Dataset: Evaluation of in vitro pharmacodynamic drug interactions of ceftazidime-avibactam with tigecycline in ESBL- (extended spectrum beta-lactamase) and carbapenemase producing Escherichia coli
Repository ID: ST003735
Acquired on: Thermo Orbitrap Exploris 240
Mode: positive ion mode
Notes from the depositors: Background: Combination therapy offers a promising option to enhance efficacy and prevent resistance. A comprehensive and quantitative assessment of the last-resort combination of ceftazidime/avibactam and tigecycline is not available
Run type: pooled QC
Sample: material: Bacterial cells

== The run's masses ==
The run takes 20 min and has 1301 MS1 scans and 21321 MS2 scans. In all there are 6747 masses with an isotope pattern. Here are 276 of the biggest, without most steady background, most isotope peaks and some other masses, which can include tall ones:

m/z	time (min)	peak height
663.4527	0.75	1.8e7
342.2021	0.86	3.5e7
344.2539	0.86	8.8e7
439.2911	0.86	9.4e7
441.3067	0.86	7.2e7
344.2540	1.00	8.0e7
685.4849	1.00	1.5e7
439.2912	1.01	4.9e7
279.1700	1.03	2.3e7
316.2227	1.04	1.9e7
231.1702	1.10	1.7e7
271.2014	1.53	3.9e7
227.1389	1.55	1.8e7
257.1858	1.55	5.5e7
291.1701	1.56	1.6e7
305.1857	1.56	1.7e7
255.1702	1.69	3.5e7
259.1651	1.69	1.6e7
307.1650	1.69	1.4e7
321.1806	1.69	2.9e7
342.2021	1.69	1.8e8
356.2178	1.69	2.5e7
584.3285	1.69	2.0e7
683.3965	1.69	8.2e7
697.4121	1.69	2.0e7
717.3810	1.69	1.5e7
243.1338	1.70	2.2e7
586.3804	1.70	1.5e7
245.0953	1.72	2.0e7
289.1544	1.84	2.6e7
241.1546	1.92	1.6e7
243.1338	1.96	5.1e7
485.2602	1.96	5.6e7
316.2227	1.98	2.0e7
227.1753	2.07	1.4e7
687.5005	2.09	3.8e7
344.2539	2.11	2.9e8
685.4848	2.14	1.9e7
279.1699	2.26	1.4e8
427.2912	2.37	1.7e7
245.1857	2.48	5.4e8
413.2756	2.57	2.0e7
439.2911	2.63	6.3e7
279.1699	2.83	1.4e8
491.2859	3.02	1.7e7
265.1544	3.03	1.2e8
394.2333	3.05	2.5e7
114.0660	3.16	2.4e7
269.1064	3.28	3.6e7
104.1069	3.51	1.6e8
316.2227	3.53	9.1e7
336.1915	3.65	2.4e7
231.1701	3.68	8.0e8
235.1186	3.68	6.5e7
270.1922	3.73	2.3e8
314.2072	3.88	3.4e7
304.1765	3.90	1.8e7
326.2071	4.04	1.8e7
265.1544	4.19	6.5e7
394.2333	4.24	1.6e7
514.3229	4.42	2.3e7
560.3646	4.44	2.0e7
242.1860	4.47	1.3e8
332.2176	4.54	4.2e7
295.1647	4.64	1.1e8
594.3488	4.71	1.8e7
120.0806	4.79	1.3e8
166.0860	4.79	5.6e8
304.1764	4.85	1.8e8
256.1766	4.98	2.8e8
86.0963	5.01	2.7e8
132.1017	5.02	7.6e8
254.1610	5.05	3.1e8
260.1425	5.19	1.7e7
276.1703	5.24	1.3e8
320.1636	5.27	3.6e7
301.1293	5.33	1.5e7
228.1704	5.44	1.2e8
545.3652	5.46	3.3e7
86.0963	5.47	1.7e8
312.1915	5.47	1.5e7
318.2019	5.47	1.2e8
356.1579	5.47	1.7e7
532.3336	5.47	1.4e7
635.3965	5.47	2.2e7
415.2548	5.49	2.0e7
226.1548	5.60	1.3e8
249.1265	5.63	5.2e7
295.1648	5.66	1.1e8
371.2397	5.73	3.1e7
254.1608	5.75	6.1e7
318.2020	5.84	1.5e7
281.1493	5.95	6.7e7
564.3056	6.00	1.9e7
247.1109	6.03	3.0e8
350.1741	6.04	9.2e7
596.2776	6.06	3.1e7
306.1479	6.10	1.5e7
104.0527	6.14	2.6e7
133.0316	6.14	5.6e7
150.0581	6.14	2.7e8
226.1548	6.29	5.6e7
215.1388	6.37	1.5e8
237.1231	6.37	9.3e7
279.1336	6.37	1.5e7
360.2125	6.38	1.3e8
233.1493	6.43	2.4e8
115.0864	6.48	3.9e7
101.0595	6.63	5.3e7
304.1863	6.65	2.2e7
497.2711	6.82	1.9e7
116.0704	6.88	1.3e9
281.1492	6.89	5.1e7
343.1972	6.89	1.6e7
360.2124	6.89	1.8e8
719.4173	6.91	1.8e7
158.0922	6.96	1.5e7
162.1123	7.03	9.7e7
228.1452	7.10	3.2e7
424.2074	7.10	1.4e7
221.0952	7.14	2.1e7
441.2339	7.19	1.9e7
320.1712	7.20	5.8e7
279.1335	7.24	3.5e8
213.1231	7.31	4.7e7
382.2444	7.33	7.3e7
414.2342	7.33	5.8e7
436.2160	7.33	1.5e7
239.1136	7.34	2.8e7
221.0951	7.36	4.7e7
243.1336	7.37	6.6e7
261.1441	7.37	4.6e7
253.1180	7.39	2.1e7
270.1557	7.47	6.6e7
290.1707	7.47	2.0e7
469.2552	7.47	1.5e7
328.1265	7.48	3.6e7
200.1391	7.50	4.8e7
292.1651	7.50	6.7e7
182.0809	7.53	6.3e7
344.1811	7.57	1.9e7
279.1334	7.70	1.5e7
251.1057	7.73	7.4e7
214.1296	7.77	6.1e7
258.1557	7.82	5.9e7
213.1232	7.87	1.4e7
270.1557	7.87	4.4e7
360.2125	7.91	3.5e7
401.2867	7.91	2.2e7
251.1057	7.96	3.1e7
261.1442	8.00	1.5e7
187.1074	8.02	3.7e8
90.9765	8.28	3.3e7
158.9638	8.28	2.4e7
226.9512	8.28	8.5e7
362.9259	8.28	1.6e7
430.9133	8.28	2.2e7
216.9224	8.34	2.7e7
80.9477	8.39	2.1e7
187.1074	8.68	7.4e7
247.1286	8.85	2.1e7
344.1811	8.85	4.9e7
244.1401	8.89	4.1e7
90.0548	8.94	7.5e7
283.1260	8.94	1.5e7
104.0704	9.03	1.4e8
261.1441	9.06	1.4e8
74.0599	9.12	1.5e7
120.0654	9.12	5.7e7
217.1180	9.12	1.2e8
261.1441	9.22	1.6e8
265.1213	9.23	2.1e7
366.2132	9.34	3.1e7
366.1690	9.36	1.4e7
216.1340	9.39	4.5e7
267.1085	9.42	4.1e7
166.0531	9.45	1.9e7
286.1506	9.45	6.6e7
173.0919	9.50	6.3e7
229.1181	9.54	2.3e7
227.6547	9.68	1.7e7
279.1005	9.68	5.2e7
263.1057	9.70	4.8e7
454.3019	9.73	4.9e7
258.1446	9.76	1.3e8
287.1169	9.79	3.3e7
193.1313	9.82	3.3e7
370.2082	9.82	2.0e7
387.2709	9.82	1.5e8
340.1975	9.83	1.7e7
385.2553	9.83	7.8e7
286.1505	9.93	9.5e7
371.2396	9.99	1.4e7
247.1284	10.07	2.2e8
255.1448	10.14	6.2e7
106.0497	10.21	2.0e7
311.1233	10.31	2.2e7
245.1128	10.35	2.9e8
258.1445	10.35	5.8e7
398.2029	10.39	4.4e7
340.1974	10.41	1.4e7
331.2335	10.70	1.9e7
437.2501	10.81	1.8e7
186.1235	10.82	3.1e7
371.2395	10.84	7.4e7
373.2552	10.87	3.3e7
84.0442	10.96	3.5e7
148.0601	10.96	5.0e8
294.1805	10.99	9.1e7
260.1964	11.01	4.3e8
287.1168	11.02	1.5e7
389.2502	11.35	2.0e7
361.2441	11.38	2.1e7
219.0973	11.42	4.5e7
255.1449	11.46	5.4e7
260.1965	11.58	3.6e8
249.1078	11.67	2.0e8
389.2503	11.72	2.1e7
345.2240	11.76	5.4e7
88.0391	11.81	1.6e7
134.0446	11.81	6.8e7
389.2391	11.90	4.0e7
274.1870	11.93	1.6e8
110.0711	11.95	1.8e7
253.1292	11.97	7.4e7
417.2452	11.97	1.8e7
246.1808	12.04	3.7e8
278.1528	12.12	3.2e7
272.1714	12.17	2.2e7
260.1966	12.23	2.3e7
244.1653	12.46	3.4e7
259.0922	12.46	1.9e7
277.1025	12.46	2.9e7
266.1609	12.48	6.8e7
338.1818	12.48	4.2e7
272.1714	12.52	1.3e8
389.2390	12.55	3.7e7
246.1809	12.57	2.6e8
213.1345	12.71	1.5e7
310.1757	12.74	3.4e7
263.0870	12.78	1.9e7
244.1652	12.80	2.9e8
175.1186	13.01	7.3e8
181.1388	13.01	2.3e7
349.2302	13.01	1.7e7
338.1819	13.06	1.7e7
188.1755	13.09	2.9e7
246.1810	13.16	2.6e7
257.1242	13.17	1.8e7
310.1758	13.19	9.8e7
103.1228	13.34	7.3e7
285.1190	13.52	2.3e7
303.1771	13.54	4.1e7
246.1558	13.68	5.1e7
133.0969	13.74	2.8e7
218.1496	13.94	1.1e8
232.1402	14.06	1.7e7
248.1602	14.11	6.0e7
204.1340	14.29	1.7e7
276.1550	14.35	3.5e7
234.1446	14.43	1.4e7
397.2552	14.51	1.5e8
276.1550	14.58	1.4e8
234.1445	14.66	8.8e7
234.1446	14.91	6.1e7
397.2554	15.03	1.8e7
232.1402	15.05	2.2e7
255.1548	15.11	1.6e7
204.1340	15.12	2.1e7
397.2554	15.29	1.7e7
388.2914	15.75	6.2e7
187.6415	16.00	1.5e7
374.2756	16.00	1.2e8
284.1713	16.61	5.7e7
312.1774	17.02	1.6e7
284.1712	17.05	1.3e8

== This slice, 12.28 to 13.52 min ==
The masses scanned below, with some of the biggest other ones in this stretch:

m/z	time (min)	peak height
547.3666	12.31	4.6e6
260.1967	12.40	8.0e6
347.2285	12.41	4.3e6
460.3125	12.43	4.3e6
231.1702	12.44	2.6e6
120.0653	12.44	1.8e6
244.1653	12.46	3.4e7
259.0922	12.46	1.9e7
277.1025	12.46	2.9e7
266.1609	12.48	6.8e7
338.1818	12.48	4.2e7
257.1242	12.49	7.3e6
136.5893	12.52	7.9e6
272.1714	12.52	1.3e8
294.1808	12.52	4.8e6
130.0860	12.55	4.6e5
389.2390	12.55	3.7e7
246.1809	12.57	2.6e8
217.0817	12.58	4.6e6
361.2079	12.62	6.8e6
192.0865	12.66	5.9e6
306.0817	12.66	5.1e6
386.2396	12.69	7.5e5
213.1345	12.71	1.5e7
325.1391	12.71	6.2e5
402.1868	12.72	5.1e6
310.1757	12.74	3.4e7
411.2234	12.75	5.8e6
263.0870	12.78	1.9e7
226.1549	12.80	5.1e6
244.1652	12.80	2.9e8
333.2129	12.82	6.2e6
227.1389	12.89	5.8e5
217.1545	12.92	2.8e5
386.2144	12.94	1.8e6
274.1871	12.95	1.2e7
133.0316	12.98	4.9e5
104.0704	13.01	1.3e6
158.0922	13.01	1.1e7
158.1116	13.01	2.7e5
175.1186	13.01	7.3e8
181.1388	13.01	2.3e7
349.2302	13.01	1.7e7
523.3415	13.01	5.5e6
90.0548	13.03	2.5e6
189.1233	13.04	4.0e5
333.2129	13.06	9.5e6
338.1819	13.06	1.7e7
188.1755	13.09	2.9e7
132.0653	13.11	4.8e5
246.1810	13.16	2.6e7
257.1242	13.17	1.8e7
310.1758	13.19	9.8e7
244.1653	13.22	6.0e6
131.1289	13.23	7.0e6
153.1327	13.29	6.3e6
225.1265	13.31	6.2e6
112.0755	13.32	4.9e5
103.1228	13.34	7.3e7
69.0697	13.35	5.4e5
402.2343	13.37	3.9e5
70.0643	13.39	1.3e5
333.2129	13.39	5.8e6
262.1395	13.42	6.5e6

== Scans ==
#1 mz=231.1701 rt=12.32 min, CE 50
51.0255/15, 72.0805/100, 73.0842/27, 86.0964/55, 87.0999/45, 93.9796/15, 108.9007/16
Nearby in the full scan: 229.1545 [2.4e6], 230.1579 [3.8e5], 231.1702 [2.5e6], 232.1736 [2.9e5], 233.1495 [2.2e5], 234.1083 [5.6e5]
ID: C11H23N2O3+; most likely C11H22N2O3 as [M+H]+. No structure assigned. Confidence 0.96. Likely class: Carboxylic acids and derivatives.
Structure candidates for C11H22N2O3 [M+H]+, most likely first:
  Valylleucine, CC(C)CC(NC(=O)C(N)C(C)C)C(=O)O, p=0.13
  ValylIsoleucine, CCC(C)C(NC(=O)C(N)C(C)C)C(=O)O, p=0.09
  none of these, p=0.78
Peak formulas, by exact mass:
  72.0805 = C4H10N+
  86.0964 = C5H12N+

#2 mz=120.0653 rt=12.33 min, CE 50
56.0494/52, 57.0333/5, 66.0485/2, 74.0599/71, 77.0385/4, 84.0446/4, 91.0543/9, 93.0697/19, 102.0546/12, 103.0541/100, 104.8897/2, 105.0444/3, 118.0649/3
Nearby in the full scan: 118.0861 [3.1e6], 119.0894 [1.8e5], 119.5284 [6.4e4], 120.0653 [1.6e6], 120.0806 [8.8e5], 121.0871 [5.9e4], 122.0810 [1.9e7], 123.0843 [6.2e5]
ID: The ion is C4H10NO3+. Confidence 1.00. Likely class: Carboxylic acids and derivatives.
Peak formulas, by exact mass:
  56.0494 = C3H6N+ loss of CH2O2 + H2O
  57.0333 = C3H5O+ loss of CH5NO2
  74.0599 = C3H8NO+ loss of CH2O2
  102.0546 = C4H8NO2+ loss of H2O

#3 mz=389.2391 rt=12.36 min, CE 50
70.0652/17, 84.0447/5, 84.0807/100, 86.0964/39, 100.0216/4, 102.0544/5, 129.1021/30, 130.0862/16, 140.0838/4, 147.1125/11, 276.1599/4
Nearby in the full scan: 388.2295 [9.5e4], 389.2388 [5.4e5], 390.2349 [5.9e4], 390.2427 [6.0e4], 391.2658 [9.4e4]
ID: Tentatively Lys-Ile-Glu, CCC(C)C(NC(=O)C(N)CCCCN)C(=O)NC(CCC(=O)O)C(=O)O or a related isomer (C17H32N4O6, [M+H]+). Confidence 0.50. Likely class: Polypeptides.
Structure candidates for C17H32N4O6 [M+H]+, most likely first:
  Lys-Ile-Glu, CCC(C)C(NC(=O)C(N)CCCCN)C(=O)NC(CCC(=O)O)C(=O)O, p=0.30
  Lys-Leu-Glu, CC(C)CC(NC(=O)C(N)CCCCN)C(=O)NC(CCC(=O)O)C(=O)O, p=0.11
  none of these, p=0.59
Peak formulas, by exact mass:
  70.0652 = C4H8N+
  84.0447 = C4H6NO+
  84.0807 = C5H10N+
  86.0964 = C5H12N+
  102.0544 = C4H8NO2+
  129.1021 = C6H13N2O+
  130.0862 = C6H12NO2+
  147.1125 = C6H15N2O2+
  276.1599 = C16H22NO3+

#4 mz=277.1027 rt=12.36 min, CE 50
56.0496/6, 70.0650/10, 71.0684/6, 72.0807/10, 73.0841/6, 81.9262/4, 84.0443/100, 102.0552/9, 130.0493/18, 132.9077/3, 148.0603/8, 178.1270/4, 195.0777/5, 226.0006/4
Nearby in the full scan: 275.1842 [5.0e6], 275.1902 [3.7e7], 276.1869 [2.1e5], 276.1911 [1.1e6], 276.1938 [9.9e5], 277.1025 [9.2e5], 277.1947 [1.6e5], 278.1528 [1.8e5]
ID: Tentatively Glu-glu, NC(CCC(=O)O)C(=O)NC(CCC(=O)O)C(=O)O or a related isomer (C10H16N2O7, [M+H]+). Confidence 0.67. Likely class: Carboxylic acids and derivatives.
Peak formulas, by exact mass:
  56.0496 = C3H6N+
  70.0650 = C4H8N+
  72.0807 = C4H10N+
  84.0443 = C4H6NO+
  102.0552 = C4H8NO2+
  130.0493 = C5H8NO3+
  148.0603 = C5H10NO4+

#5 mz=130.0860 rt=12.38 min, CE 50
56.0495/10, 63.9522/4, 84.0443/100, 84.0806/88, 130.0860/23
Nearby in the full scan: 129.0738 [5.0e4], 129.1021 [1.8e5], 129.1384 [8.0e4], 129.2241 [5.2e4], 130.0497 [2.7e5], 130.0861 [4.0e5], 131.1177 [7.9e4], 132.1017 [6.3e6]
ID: [M+H]+ of C6H11NO2; best candidate, uncertain: Pipecolic acid, O=C(O)C1CCCCN1. Confidence 0.70.
Structure candidates for C6H11NO2 [M+H]+, most likely first:
  Pipecolic acid, O=C(O)C1CCCCN1, p=0.70
  none of these, p=0.30
Peak formulas, by exact mass:
  56.0495 = C3H6N+ loss of C3H6O2
  84.0443 = C4H6NO+ loss of C2H6O
  84.0806 = C5H10N+ loss of CH2O2
  130.0860 = precursor

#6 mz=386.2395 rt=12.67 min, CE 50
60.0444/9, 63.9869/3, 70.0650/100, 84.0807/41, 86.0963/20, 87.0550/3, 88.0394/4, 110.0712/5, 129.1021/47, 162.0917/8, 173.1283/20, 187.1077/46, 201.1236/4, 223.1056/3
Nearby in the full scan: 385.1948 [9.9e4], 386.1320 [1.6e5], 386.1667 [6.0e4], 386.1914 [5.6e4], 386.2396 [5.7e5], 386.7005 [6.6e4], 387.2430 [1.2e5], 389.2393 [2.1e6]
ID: C17H32N5O5+; most likely C17H31N5O5 as [M+H]+. No structure assigned. Confidence 0.96. Likely class: Polypeptides.
Structure candidates for C17H31N5O5 [M+H]+, most likely first:
  CC(NC(=O)C1CCCN1C(=O)C(C)NC(=O)C(N)CCCCN)C(=O)O (in silico), p=0.14
  CC(N)C(=O)NC(CCCCN)C(=O)N1CCCC1C(=O)NC(C)C(=O)O (in silico), p=0.03
  none of these, p=0.83
Peak formulas, by exact mass:
  60.0444 = C2H6NO+
  70.0650 = C4H8N+
  84.0807 = C5H10N+
  86.0963 = C5H12N+
  110.0712 = C5H8N3+
  129.1021 = C6H13N2O+
  162.0917 = C10H12NO+
  173.1283 = C8H17N2O2+
  187.1077 = C8H15N2O3+
  201.1236 = C9H17N2O3+

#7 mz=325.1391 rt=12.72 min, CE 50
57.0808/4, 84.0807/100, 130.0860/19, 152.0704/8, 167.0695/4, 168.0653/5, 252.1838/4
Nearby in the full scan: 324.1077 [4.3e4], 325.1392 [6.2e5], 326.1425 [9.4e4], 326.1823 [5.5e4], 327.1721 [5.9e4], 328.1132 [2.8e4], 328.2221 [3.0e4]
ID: Tentative composition C15H21N2O6+. Confidence 0.68.
Peak formulas, by exact mass:
  84.0807 = C5H10N+
  130.0860 = C6H12NO2+
  152.0704 = C8H10NO2+
  167.0695 = C9H11O3+
  168.0653 = C8H10NO3+

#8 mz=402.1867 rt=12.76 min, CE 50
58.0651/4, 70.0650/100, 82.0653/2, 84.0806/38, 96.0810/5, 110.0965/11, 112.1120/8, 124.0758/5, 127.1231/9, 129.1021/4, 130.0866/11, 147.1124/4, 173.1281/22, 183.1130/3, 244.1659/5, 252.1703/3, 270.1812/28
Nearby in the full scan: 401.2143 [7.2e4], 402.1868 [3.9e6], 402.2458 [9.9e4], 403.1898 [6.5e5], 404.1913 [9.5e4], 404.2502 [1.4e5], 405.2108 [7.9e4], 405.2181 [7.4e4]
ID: Formula C17H27N3O8 ([M+H]+), rings plus double bonds: 6. No structure assigned.
Peak formulas, by exact mass:
  58.0651 = C3H8N+
  70.0650 = C4H8N+
  84.0806 = C5H10N+
  96.0810 = C6H10N+
  110.0965 = C7H12N+
  112.1120 = C7H14N+
  124.0758 = C7H10NO+
  127.1231 = C7H15N2+
  130.0866 = C6H12NO2+
  173.1281 = C8H17N2O2+
  244.1659 = C11H22N3O3+
  270.1812 = C13H24N3O3+

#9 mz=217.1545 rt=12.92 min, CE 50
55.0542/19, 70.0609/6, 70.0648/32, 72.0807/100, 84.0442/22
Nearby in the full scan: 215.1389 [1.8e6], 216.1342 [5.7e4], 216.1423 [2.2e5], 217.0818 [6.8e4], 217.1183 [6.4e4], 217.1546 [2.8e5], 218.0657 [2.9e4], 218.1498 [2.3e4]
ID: C10H21N2O3+; most likely C10H20N2O3 as [M+H]+. No structure assigned. Confidence 0.90. Likely class: Carboxylic acids and derivatives.
Structure candidates for C10H20N2O3 [M+H]+, most likely first:
  Valylvaline, CC(C)C(N)C(=O)NC(C(=O)O)C(C)C, p=0.48
  none of these, p=0.52
Peak formulas, by exact mass:
  55.0542 = C4H7+
  70.0648 = C4H8N+
  72.0807 = C4H10N+
  84.0442 = C4H6NO+

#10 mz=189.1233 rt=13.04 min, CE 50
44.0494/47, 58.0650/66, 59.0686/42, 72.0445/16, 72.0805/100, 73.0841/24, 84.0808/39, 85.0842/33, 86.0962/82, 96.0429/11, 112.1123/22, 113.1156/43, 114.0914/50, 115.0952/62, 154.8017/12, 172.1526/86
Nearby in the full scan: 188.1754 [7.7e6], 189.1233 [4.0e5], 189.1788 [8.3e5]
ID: C8H17N2O3+; most likely C8H16N2O3 as [M+H]+. No structure assigned. Confidence 0.89. Likely class: Carboxylic acids and derivatives. The spectrum may be mixed.
Peak formulas, by exact mass:
  44.0494 = C2H6N+
  58.0650 = C3H8N+
  72.0445 = C3H6NO+
  72.0805 = C4H10N+
  84.0808 = C5H10N+
  86.0962 = C5H12N+
  112.1123 = C7H14N+ loss of CH3NO3
  114.0914 = C6H12NO+ loss of C2H5NO2

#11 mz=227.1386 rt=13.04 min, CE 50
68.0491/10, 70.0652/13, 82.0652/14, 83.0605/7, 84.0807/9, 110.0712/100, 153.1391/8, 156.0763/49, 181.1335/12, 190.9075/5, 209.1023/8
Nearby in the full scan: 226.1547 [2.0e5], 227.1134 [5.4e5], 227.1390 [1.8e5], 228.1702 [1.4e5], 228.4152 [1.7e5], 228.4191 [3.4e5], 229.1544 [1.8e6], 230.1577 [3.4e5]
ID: C11H19N2O3+; most likely C11H18N2O3 as [M+H]+. No structure assigned. The spectrum may be mixed.

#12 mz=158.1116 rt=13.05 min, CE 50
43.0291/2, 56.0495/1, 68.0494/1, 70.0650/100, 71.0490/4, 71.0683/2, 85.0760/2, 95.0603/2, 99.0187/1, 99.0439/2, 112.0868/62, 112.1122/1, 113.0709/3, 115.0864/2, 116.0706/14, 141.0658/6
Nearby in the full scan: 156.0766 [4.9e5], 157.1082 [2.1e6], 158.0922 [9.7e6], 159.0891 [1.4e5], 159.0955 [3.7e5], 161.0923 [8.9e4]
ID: The ion is C6H13N4O+. Confidence 0.98. Likely class: Carboxylic acids and derivatives. What was isolated is the M+1 isotope of that ion. The spectrum may be mixed.

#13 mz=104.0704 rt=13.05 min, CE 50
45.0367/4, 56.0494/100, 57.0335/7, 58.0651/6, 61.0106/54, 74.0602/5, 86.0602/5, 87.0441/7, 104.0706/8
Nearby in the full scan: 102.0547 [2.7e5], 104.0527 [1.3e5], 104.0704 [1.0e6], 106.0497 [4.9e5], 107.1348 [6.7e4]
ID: C4H10NO2+; most likely C4H9NO2 as [M+H]+. No structure assigned. Confidence 0.86.
Structure candidates for C4H9NO2 [M+H]+, most likely first:
  (3-aminooxetan-3-yl)methanol, NC1(CO)COC1, p=0.11
  none of these, p=0.89
Peak formulas, by exact mass:
  56.0494 = C3H6N+ loss of CH4O2
  57.0335 = C3H5O+ loss of CH5NO
  58.0651 = C3H8N+ loss of CH2O2
  74.0602 = C3H8NO+ loss of CH2O
  86.0602 = C4H8NO+ loss of H2O
  87.0441 = C4H7O2+ loss of NH3
  104.0706 = precursor

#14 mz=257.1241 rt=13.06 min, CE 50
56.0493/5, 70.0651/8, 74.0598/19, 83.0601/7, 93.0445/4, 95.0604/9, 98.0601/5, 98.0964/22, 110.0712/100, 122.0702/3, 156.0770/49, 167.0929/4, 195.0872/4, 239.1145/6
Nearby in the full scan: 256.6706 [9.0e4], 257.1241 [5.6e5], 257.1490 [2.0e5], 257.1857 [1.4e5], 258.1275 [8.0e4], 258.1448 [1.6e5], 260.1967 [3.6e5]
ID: [M+H]+ of C10H16N4O4; probably Thr-His, CC(O)C(N)C(=O)NC(Cc1cnc[nH]1)C(=O)O or a near isomer. Confidence 0.72. Likely class: Carboxylic acids and derivatives.
Peak formulas, by exact mass:
  56.0493 = C3H6N+
  70.0651 = C4H8N+
  74.0598 = C3H8NO+
  83.0601 = C4H7N2+
  93.0445 = C5H5N2+
  95.0604 = C5H7N2+
  98.0601 = C5H8NO+
  98.0964 = C6H12N+
  110.0712 = C5H8N3+
  156.0770 = C6H10N3O2+
  167.0929 = C7H11N4O+ loss of C3H6O3
  239.1145 = C10H15N4O3+ loss of H2O

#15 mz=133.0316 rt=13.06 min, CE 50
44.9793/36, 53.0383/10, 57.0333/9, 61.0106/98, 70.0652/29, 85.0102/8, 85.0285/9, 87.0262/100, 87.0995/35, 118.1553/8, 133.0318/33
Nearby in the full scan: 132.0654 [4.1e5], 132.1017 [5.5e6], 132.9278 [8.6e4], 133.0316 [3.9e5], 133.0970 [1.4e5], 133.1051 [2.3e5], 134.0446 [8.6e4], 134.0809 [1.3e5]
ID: Neutral losses: CH2O2 to 87.0262. Low-mass fragments fit 85.0285 C4H5O2+, 57.0333 C3H5O+, 53.0383 C4H5+. No confident formula. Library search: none. The spectrum may be mixed.

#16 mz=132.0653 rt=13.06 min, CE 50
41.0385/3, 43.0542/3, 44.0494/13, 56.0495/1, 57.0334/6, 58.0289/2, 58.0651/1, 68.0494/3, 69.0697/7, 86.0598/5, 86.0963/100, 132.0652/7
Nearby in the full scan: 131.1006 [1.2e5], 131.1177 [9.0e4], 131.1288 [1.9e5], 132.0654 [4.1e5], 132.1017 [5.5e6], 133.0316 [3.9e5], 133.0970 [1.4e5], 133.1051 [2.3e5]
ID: The ion is C5H10NO3+. Some main peaks are unassigned, so the spectrum may be mixed. The spectrum may be mixed.

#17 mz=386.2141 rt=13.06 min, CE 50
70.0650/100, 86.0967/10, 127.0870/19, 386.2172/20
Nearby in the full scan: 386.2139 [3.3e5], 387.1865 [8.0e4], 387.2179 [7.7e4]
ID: C15H28N7O5+; most likely C15H27N7O5 as [M+H]+. No structure assigned. Confidence 0.91. Likely class: Polypeptides. A better scan would help confirm this.
Structure candidates for C15H27N7O5 [M+H]+, most likely first:
  NCC(=O)NCC(=O)N1CCCC1C(=O)NC(CCCN=C(N)N)C(=O)O, p=0.11
  none of these, p=0.89
Peak formulas, by exact mass:
  70.0650 = C4H8N+
  86.0967 = C5H12N+
  127.0870 = C6H11N2O+
  386.2172 = precursor

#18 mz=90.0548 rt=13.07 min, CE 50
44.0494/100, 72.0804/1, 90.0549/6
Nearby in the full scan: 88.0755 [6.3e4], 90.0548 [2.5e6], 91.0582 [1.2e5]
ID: [M+H]+ of C3H7NO2; best candidate, uncertain: Alanine, CC(N)C(=O)O. Confidence 0.51. Likely class: Carboxylic acids and derivatives.
Structure candidates for C3H7NO2 [M+H]+, most likely first:
  Alanine, CC(N)C(=O)O, p=0.51
  Sarcosine, CNCC(=O)O, p=0.13
  none of these, p=0.36
Peak formulas, by exact mass:
  44.0494 = C2H6N+ loss of CH2O2
  90.0549 = precursor

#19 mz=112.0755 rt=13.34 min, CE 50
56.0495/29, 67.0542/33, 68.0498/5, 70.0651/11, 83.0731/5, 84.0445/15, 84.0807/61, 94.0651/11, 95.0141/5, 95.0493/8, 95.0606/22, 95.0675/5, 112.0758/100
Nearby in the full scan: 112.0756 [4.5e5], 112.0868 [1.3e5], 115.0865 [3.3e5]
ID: The ion is C6H10NO+. Confidence 1.00.
Peak formulas, by exact mass:
  56.0495 = C3H6N+ loss of C3H4O
  67.0542 = C5H7+ loss of CH3NO
  68.0498 = C4H6N+ loss of C2H4O
  70.0651 = C4H8N+ loss of C2H2O
  84.0445 = C4H6NO+ loss of C2H4
  84.0807 = C5H10N+ loss of CO
  94.0651 = C6H8N+ loss of H2O
  95.0493 = C6H7O+ loss of NH3
  112.0758 = precursor

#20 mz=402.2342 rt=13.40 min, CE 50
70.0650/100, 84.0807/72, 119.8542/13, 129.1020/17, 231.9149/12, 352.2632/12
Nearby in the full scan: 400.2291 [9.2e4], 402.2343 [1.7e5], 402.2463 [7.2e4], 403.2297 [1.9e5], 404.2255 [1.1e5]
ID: The ion is C17H32N5O6+. This ion alone may not settle the call. Confidence 0.95.
Peak formulas, by exact mass:
  70.0650 = C4H8N+
  84.0807 = C5H10N+
  129.1020 = C6H13N2O+

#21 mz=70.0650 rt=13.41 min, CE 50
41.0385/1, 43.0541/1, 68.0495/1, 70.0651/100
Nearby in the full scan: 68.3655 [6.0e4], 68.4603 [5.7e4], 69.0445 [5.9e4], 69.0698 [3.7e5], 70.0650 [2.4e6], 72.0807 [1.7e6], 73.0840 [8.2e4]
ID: Appears at about the same time as scan 20, whose fragments include this mass, so it may be a piece broken off in the ion source. Without that clue: The ion is C4H8N+. Possibly formed in the source. Confidence 0.99.
Peak formulas, by exact mass:
  41.0385 = C3H5+ loss of CH3N
  43.0541 = C3H7+ loss of HCN
  70.0651 = precursor

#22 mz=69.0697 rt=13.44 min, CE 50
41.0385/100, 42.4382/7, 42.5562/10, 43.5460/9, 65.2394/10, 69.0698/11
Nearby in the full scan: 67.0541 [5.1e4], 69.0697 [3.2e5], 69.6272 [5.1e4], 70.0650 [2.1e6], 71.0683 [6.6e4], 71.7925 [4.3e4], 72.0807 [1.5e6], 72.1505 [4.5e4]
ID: The ion is C5H9+. A better scan would help confirm this. Confidence 0.93.
Peak formulas, by exact mass:
  41.0385 = C3H5+ loss of C2H4
  69.0698 = precursor

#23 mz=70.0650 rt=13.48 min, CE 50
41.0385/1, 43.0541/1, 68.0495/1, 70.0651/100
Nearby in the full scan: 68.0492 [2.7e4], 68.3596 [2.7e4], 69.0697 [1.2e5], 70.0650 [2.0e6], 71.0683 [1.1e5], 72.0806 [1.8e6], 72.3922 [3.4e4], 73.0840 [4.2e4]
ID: Comes out with scan 20, which has this ion among its fragments, so it may be a piece formed before the scan. Without that clue: The ion is C4H8N+. Possibly formed in the source. Confidence 0.99.
Peak formulas, by exact mass:
  41.0385 = C3H5+ loss of CH3N
  43.0541 = C3H7+ loss of HCN
  70.0651 = precursor

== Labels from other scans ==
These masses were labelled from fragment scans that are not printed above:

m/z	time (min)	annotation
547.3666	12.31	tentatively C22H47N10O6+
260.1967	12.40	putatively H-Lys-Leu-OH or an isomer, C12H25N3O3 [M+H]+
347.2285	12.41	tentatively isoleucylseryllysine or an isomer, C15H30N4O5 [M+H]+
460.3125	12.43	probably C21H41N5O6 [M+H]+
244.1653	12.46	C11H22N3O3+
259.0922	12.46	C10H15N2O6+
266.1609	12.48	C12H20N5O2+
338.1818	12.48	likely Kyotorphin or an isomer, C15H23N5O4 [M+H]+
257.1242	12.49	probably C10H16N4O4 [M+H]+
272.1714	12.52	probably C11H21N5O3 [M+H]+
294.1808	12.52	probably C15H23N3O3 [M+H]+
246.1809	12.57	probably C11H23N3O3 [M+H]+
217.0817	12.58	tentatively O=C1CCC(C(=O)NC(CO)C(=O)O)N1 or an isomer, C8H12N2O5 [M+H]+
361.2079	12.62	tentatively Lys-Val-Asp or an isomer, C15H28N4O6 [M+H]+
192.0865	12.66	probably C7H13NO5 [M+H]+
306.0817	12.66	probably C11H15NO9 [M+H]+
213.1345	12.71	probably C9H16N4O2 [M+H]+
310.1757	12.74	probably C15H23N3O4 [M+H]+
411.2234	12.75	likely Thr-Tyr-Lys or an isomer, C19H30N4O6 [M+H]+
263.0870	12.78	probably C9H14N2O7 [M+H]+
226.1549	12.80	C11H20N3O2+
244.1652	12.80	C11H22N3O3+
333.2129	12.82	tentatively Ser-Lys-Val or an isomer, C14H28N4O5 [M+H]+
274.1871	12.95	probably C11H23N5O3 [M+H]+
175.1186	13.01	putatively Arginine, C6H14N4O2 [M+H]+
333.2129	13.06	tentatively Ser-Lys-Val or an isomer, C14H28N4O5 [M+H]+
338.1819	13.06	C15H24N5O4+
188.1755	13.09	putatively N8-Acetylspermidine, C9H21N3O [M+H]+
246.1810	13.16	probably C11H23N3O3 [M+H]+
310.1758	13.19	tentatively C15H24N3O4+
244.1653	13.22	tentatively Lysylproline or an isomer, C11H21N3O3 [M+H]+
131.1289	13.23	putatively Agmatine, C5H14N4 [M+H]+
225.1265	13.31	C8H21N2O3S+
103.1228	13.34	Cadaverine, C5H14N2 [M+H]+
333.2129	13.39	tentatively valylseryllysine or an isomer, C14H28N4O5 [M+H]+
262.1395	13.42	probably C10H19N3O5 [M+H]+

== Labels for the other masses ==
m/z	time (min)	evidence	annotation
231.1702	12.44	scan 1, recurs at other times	probably C11H22N2O3 [M+H]+ (perhaps background, or a peak's tail)
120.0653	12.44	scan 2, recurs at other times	C4H10NO3+ (perhaps background, or a peak's tail)
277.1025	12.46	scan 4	tentatively Glu-glu or an isomer, C10H16N2O7 [M+H]+
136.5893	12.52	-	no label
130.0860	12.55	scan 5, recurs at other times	tentatively Pipecolic acid, C6H11NO2 [M+H]+ (perhaps background, or a peak's tail)
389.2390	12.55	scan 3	tentatively Lys-Ile-Glu or an isomer, C17H32N4O6 [M+H]+
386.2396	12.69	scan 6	probably C17H31N5O5 [M+H]+
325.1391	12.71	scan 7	tentatively C15H21N2O6+
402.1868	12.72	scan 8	probably C17H27N3O8 [M+H]+
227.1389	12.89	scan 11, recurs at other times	probably C11H18N2O3 [M+H]+ (the spectrum may be mixed) (perhaps background, or a peak's tail)
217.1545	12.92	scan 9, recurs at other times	probably C10H20N2O3 [M+H]+ (perhaps background, or a peak's tail)
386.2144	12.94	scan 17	probably C15H27N7O5 [M+H]+
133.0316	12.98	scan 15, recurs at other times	no label (perhaps background, or a peak's tail)
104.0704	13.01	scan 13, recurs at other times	probably C4H9NO2 [M+H]+ (perhaps background, or a peak's tail)
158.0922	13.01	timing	probably [M+H-NH3]+ of the molecule that gives 175.1186 (putatively Arginine)
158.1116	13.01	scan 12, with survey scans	probably an isotope peak of 157.1082
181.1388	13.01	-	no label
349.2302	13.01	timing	probably [2M+H]+ of the molecule that gives 175.1186 (putatively Arginine)
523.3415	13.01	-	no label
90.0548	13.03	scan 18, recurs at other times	tentatively Alanine, C3H7NO2 [M+H]+ (perhaps background, or a peak's tail)
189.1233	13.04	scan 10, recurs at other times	probably C8H16N2O3 [M+H]+ (the spectrum may be mixed) (perhaps background, or a peak's tail)
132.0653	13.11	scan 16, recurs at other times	probably C5H10NO3+ (the spectrum may be mixed) (perhaps background, or a peak's tail)
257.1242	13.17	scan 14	likely Thr-His or an isomer, C10H16N4O4 [M+H]+
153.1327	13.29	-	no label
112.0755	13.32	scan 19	C6H10NO+
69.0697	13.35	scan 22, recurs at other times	probably C5H9+ (perhaps background, or a peak's tail)
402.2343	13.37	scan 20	probably C17H32N5O6+
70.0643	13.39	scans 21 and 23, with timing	C4H8N+, probably an in-source fragment of the molecule that gives 402.2343 (C17H32N5O6+)

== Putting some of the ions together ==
- At 13.01 min, 3 masses probably come from one molecule, putatively Arginine (C6H14N4O2): 175.1186 [M+H]+, 349.2302 [2M+H]+ and 158.0922 [M+H-NH3]+.